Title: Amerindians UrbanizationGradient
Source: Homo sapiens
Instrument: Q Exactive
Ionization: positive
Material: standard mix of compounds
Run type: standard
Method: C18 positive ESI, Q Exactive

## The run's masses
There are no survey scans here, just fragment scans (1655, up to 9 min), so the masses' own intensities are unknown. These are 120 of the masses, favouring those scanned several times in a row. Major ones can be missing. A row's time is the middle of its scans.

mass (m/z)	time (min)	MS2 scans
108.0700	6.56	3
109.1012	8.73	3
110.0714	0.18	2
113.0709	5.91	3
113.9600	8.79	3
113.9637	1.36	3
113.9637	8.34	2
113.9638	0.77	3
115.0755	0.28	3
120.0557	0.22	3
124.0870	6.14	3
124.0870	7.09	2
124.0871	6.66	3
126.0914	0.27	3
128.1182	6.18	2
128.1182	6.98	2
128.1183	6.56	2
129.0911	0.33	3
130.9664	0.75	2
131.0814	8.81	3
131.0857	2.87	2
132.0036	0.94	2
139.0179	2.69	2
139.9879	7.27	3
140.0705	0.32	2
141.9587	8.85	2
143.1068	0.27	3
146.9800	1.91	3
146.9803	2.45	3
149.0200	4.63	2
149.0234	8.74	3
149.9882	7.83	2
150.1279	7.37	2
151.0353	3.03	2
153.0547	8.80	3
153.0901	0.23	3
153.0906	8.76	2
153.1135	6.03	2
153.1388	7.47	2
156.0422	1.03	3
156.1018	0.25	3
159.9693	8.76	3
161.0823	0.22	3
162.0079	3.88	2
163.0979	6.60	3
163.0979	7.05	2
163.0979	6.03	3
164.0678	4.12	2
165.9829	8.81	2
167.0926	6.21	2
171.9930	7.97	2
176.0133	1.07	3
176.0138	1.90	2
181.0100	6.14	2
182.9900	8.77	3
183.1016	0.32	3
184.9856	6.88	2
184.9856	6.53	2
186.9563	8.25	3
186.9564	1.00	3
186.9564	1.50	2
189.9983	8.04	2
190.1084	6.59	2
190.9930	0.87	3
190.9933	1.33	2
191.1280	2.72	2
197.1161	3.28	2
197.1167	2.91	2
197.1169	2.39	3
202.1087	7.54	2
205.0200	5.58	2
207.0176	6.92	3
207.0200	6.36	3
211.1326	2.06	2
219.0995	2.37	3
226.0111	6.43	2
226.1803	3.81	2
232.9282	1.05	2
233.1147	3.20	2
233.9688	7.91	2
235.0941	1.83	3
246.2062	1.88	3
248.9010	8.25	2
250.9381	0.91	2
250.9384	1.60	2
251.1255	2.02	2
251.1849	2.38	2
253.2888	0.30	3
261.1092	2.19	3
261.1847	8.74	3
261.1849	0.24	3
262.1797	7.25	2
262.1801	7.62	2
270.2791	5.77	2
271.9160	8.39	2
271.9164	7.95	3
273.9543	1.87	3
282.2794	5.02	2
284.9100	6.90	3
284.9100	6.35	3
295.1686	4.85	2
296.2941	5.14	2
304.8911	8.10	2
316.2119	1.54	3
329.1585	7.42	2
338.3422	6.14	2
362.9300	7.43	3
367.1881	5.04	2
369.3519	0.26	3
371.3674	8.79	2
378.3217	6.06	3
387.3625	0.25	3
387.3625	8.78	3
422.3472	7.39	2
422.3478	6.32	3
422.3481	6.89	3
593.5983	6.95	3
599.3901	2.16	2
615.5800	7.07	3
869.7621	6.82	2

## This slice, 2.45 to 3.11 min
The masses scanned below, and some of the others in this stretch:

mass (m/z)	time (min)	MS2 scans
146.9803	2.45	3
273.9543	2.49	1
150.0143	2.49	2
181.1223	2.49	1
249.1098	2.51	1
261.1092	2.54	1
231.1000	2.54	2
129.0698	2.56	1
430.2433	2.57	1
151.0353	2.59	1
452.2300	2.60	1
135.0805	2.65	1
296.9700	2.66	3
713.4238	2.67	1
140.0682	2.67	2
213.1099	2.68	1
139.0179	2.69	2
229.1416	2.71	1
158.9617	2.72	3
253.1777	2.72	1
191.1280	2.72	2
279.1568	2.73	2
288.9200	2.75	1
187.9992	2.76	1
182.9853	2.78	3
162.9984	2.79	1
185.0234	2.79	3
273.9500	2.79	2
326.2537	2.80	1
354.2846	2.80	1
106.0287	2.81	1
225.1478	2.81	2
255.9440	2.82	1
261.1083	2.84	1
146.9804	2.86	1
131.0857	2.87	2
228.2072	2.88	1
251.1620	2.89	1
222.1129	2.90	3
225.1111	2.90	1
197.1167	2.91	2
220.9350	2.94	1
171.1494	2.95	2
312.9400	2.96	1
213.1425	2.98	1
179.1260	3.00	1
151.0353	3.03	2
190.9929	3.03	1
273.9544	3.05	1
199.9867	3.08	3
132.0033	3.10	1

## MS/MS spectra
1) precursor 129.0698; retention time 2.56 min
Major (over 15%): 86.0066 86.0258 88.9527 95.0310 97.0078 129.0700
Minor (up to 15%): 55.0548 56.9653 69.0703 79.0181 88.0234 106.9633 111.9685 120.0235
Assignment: Ion formula probably C10H9+.

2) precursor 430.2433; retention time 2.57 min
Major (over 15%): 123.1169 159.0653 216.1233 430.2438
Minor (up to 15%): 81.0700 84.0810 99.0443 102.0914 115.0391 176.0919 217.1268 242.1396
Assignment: [M+H]+ of C21H35NO8, probably COC(=O)CCC(=O)OCCN1C(C)(C)CC(OC(=O)CCC(=O)OC)CC1(C)C.
Chance of each structure for C21H35NO8 [M+H]+: COC(=O)CCC(=O)OCCN1C(C)(C)CC(OC(=O)CCC(=O)OC)CC1(C)C: 0.78; something else: 0.22
Annotated peaks: 430.2438 precursor; 216.1233 C10H18NO4+; 176.0919 C7H14NO4+; 159.0653 C7H11O4+ (piece *CCOC(=O)CCC(=O)OC); 123.1169 C9H15+; 115.0391 C5H7O3+ (piece *C(=O)CCC(=O)OC); 102.0914 C5H12NO+; 99.0443 C5H7O2+; 84.0810 C5H10N+ tetrahydropyridinium (piperidine type); 81.0700 C6H9+

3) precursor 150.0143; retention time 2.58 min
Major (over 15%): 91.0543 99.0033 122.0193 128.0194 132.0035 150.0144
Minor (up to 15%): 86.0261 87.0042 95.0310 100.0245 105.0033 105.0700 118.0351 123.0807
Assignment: Precursor loses H2O to 132.0035, CO to 122.0193.

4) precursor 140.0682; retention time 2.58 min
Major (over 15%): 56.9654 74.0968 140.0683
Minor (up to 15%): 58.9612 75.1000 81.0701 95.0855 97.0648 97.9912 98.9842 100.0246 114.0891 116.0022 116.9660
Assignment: Ion formula probably C5H11NNaO2+. This spectrum alone may not be enough to confirm it. Much of the strong signal is not assigned to this ion.

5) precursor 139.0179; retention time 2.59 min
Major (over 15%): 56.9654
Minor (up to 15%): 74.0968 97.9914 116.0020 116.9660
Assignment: Reads as inorganic or metal-containing ion.

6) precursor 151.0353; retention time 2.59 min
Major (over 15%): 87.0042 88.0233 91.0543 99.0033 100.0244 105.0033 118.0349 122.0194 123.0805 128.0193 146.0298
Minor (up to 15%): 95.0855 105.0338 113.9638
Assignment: Reads as magnesium adduct ion (MgC5H7N2O2+).

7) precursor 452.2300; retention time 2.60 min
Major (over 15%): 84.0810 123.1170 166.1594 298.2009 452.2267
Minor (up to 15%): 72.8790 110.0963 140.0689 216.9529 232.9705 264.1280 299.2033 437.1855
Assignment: Candidate ion formulas, none certain: C18H39NNaO8S+, score 0.83. The first would be C18H39NO8S as [M+Na]+. Under C18H39NNaO8S+: fragments: 298.2009 C16H28NO4+, 166.1594 C11H20N+, 123.1170 C9H15+, 84.0810 C5H10N+.

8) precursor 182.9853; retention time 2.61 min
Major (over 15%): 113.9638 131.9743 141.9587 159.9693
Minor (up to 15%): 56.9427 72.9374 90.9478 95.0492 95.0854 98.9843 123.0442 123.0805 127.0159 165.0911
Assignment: Reads as inorganic or metal-containing ion.

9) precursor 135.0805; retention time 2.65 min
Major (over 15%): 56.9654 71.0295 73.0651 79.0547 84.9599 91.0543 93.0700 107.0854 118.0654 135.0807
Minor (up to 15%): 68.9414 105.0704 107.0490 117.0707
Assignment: Ion formula C9H11O+; adduct and structure open.

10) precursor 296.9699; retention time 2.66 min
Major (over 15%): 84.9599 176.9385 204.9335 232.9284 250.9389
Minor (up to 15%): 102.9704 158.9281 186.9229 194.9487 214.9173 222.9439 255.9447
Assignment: Reads as inorganic or metal-containing ion.

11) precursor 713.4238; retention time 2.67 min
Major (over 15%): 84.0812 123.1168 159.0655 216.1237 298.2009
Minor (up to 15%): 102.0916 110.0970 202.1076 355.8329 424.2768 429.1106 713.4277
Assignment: Ion formula probably C36H61N2O12+.
Annotated peaks: 713.4277 precursor; 298.2009 C16H28NO4+; 216.1237 C10H18NO4+; 202.1076 C9H16NO4+; 159.0655 C7H11O4+; 123.1168 C9H15+; 110.0970 C7H12N+; 102.0916 C5H12NO+; 84.0812 C5H10N+

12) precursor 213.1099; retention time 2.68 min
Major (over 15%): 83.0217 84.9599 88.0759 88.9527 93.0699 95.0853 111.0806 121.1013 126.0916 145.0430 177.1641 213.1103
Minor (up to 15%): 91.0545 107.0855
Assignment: Ion formula probably C9H18NaO4+. This spectrum alone may not be enough to confirm it.

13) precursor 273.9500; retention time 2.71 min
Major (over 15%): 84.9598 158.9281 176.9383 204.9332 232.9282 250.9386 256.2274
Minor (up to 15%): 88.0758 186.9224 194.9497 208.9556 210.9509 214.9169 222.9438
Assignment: Reads as inorganic or metal-containing ion.

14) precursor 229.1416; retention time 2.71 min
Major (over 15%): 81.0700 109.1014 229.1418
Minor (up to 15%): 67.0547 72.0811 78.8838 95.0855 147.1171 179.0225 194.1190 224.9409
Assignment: Small ions: 95.0855 C7H11+, 81.0700 C6H9+, 72.0811 C4H10N+.

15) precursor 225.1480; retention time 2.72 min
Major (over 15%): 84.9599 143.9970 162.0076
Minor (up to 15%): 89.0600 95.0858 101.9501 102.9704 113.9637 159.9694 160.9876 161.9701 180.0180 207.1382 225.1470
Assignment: Ion formula probably C13H21O3+. This scan alone may not settle the call. Much of the strong signal is not assigned to this ion.

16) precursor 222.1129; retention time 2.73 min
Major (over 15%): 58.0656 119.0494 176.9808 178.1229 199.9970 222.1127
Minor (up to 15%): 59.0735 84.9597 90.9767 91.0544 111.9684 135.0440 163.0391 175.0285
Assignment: Ion formula probably C12H16NO3+.
Annotated peaks: 222.1127 precursor; 178.1229 C11H16NO+ (CO2 lost); 163.0391 C9H7O3+ (C3H9N lost); 135.0440 C8H7O2+ (C4H9NO lost); 119.0494 C8H7O+; 91.0544 C7H7+; 58.0656 C3H8N+

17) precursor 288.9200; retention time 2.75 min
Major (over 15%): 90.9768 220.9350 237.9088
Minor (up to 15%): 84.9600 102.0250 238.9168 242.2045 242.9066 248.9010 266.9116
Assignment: Reads as inorganic or metal-containing ion.

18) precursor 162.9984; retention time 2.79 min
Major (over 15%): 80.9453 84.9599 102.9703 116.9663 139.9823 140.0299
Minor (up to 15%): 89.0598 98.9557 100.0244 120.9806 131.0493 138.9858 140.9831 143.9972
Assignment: Reads as inorganic or metal-containing ion.

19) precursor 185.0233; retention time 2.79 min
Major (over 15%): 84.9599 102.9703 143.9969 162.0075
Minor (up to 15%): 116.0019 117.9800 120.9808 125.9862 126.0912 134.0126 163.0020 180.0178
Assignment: Reads as calcium adduct ion (CaC5H9N2O3+).

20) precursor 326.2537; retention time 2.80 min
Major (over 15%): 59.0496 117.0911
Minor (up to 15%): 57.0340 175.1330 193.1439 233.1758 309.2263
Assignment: [M+NH4]+ of C15H32O6, probably PPG (5), CC(O)COC(C)COC(C)COC(C)COC(C)CO.
Chance of each structure for C15H32O6 [M+NH4]+: PPG (5), CC(O)COC(C)COC(C)COC(C)COC(C)CO: 0.71; OCCCOCCCOCCCOCCCOCCCO: 0.09; CC(O)COCC(C)OC(C)COCC(C)OC(C)CO: 0.03; something else: 0.17
Annotated peaks: 309.2263 C15H33O6+ (NH3 lost); 175.1330 C9H19O3+; 117.0911 C6H13O2+; 59.0496 C3H7O+; 57.0340 C3H5O+

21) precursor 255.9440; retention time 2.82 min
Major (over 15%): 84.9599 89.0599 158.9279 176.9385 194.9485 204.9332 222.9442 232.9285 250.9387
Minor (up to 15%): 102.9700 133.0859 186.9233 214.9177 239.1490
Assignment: Reads as inorganic or metal-containing ion.

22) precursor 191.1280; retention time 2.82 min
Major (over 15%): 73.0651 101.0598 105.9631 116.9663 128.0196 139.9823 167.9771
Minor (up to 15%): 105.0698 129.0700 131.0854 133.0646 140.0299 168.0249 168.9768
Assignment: Likely formula C9H18O4 ([M+H]+, ion C9H19O4+). Much of the strong signal is not assigned to this ion.

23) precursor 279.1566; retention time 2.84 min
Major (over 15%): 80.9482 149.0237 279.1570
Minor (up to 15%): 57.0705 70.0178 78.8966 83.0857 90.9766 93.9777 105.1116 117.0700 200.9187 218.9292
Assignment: Ion formula probably C14H24NaO4+. This ion alone may not settle the call.

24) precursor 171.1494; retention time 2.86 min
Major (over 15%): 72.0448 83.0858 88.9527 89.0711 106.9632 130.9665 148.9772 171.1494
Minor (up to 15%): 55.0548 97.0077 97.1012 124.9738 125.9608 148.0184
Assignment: Ion formula C9H19N2O+; adduct and structure open.

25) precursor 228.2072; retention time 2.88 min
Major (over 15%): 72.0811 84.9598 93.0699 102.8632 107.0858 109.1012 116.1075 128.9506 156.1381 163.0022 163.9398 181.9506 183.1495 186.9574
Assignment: Ion formula probably C12H26N3O+. This scan alone may not settle the call.
Annotated peaks: 183.1495 C10H19N2O+ (C2H7N lost); 156.1381 C9H18NO+ (C3H8N2 lost); 116.1075 C6H14NO+; 109.1012 C8H13+; 107.0858 C8H11+; 93.0699 C7H9+; 72.0811 C4H10N+

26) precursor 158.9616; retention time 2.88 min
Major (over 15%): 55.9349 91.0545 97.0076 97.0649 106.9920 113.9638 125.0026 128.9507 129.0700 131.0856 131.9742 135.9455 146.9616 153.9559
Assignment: Reads as salt cluster ion.

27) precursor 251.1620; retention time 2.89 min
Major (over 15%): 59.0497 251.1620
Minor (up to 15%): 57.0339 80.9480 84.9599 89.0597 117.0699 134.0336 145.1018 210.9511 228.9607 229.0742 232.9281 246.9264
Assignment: Small ions: 89.0597 C4H9O2+, 59.0497 C3H7O+, 57.0339 C3H5O+. Possible markers: 89.0597 (polyethylene glycol unit).

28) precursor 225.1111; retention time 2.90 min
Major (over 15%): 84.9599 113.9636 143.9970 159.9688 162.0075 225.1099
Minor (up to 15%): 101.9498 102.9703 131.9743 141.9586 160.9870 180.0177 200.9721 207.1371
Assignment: Ion formula probably C12H17O4+. This ion alone may not settle the call. Much of the strong signal is not assigned to this ion.

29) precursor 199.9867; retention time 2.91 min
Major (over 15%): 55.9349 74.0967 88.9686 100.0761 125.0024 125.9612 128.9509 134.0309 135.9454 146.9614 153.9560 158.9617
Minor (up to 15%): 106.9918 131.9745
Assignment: Reads as inorganic or metal-containing ion.

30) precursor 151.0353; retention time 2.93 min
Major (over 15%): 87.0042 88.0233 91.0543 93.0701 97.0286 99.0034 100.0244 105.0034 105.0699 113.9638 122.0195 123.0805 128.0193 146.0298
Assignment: Reads as magnesium adduct ion (MgC5H7N2O2+).

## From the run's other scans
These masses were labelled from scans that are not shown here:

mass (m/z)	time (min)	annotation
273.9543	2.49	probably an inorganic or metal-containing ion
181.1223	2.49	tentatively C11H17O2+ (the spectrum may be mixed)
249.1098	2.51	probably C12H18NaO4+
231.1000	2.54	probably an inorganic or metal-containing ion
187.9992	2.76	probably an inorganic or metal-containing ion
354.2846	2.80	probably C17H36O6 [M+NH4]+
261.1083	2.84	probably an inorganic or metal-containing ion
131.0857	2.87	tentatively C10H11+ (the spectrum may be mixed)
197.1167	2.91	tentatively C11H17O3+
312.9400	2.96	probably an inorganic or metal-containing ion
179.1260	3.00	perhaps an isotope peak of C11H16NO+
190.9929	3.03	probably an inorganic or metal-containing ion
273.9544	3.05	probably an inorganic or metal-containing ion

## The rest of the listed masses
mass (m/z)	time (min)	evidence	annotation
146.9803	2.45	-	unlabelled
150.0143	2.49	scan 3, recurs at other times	unlabelled (perhaps background, or a peak's tail)
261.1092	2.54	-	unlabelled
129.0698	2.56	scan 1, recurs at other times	tentatively C10H9+ (perhaps background, or a peak's tail)
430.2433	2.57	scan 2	likely COC(=O)CCC(=O)OCCN1C(C)(C)CC(OC(=O)CCC(=O)OC)CC1(C)C, C21H35NO8 [M+H]+, usually a lab contaminant
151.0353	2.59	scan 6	probably a magnesium adduct ion
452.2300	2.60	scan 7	unlabelled
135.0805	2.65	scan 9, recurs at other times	probably C9H11O+ (perhaps background, or a peak's tail)
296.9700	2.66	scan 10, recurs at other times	probably an inorganic or metal-containing ion (perhaps background, or a peak's tail)
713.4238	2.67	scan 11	tentatively C36H61N2O12+
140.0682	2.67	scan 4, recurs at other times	tentatively C5H11NNaO2+ (the spectrum may be mixed) (perhaps background, or a peak's tail)
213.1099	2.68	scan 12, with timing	probably [M+Na]+ of the molecule that gives 191.1280 (C9H18O4)
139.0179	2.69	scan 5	probably an inorganic or metal-containing ion
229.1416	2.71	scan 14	unlabelled
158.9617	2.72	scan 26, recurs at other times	probably a salt cluster ion (perhaps background, or a peak's tail)
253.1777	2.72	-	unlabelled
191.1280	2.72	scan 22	probably C9H18O4 [M+H]+ (the spectrum may be mixed)
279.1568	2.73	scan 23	tentatively C14H24NaO4+
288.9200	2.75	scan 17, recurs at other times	probably an inorganic or metal-containing ion (perhaps background, or a peak's tail)
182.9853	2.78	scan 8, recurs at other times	probably an inorganic or metal-containing ion (perhaps background, or a peak's tail)
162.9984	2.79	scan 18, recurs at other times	probably an inorganic or metal-containing ion (perhaps background, or a peak's tail)
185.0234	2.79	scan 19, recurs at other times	probably a calcium adduct ion (perhaps background, or a peak's tail)
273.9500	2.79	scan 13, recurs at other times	probably an inorganic or metal-containing ion (perhaps background, or a peak's tail)
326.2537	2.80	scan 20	likely PPG (5), C15H32O6 [M+NH4]+, usually a lab contaminant
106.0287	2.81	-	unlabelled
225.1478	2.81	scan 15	tentatively C13H21O3+ (the spectrum may be mixed)
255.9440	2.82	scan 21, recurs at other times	probably an inorganic or metal-containing ion (perhaps background, or a peak's tail)
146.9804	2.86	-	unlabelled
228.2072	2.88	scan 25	tentatively C12H26N3O+
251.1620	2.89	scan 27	unlabelled
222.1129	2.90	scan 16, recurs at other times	tentatively C12H16NO3+ (perhaps background, or a peak's tail)
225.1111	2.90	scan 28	tentatively C12H17O4+ (the spectrum may be mixed)
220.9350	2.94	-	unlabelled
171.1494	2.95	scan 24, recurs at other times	probably C9H19N2O+ (perhaps background, or a peak's tail)
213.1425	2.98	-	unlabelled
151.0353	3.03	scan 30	probably a magnesium adduct ion
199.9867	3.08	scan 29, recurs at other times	probably an inorganic or metal-containing ion (perhaps background, or a peak's tail)
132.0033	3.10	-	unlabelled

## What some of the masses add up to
- At 2.72 min, 2 masses probably come from one molecule, C9H18O4: 191.1280 [M+H]+ and 213.1099 [M+Na]+.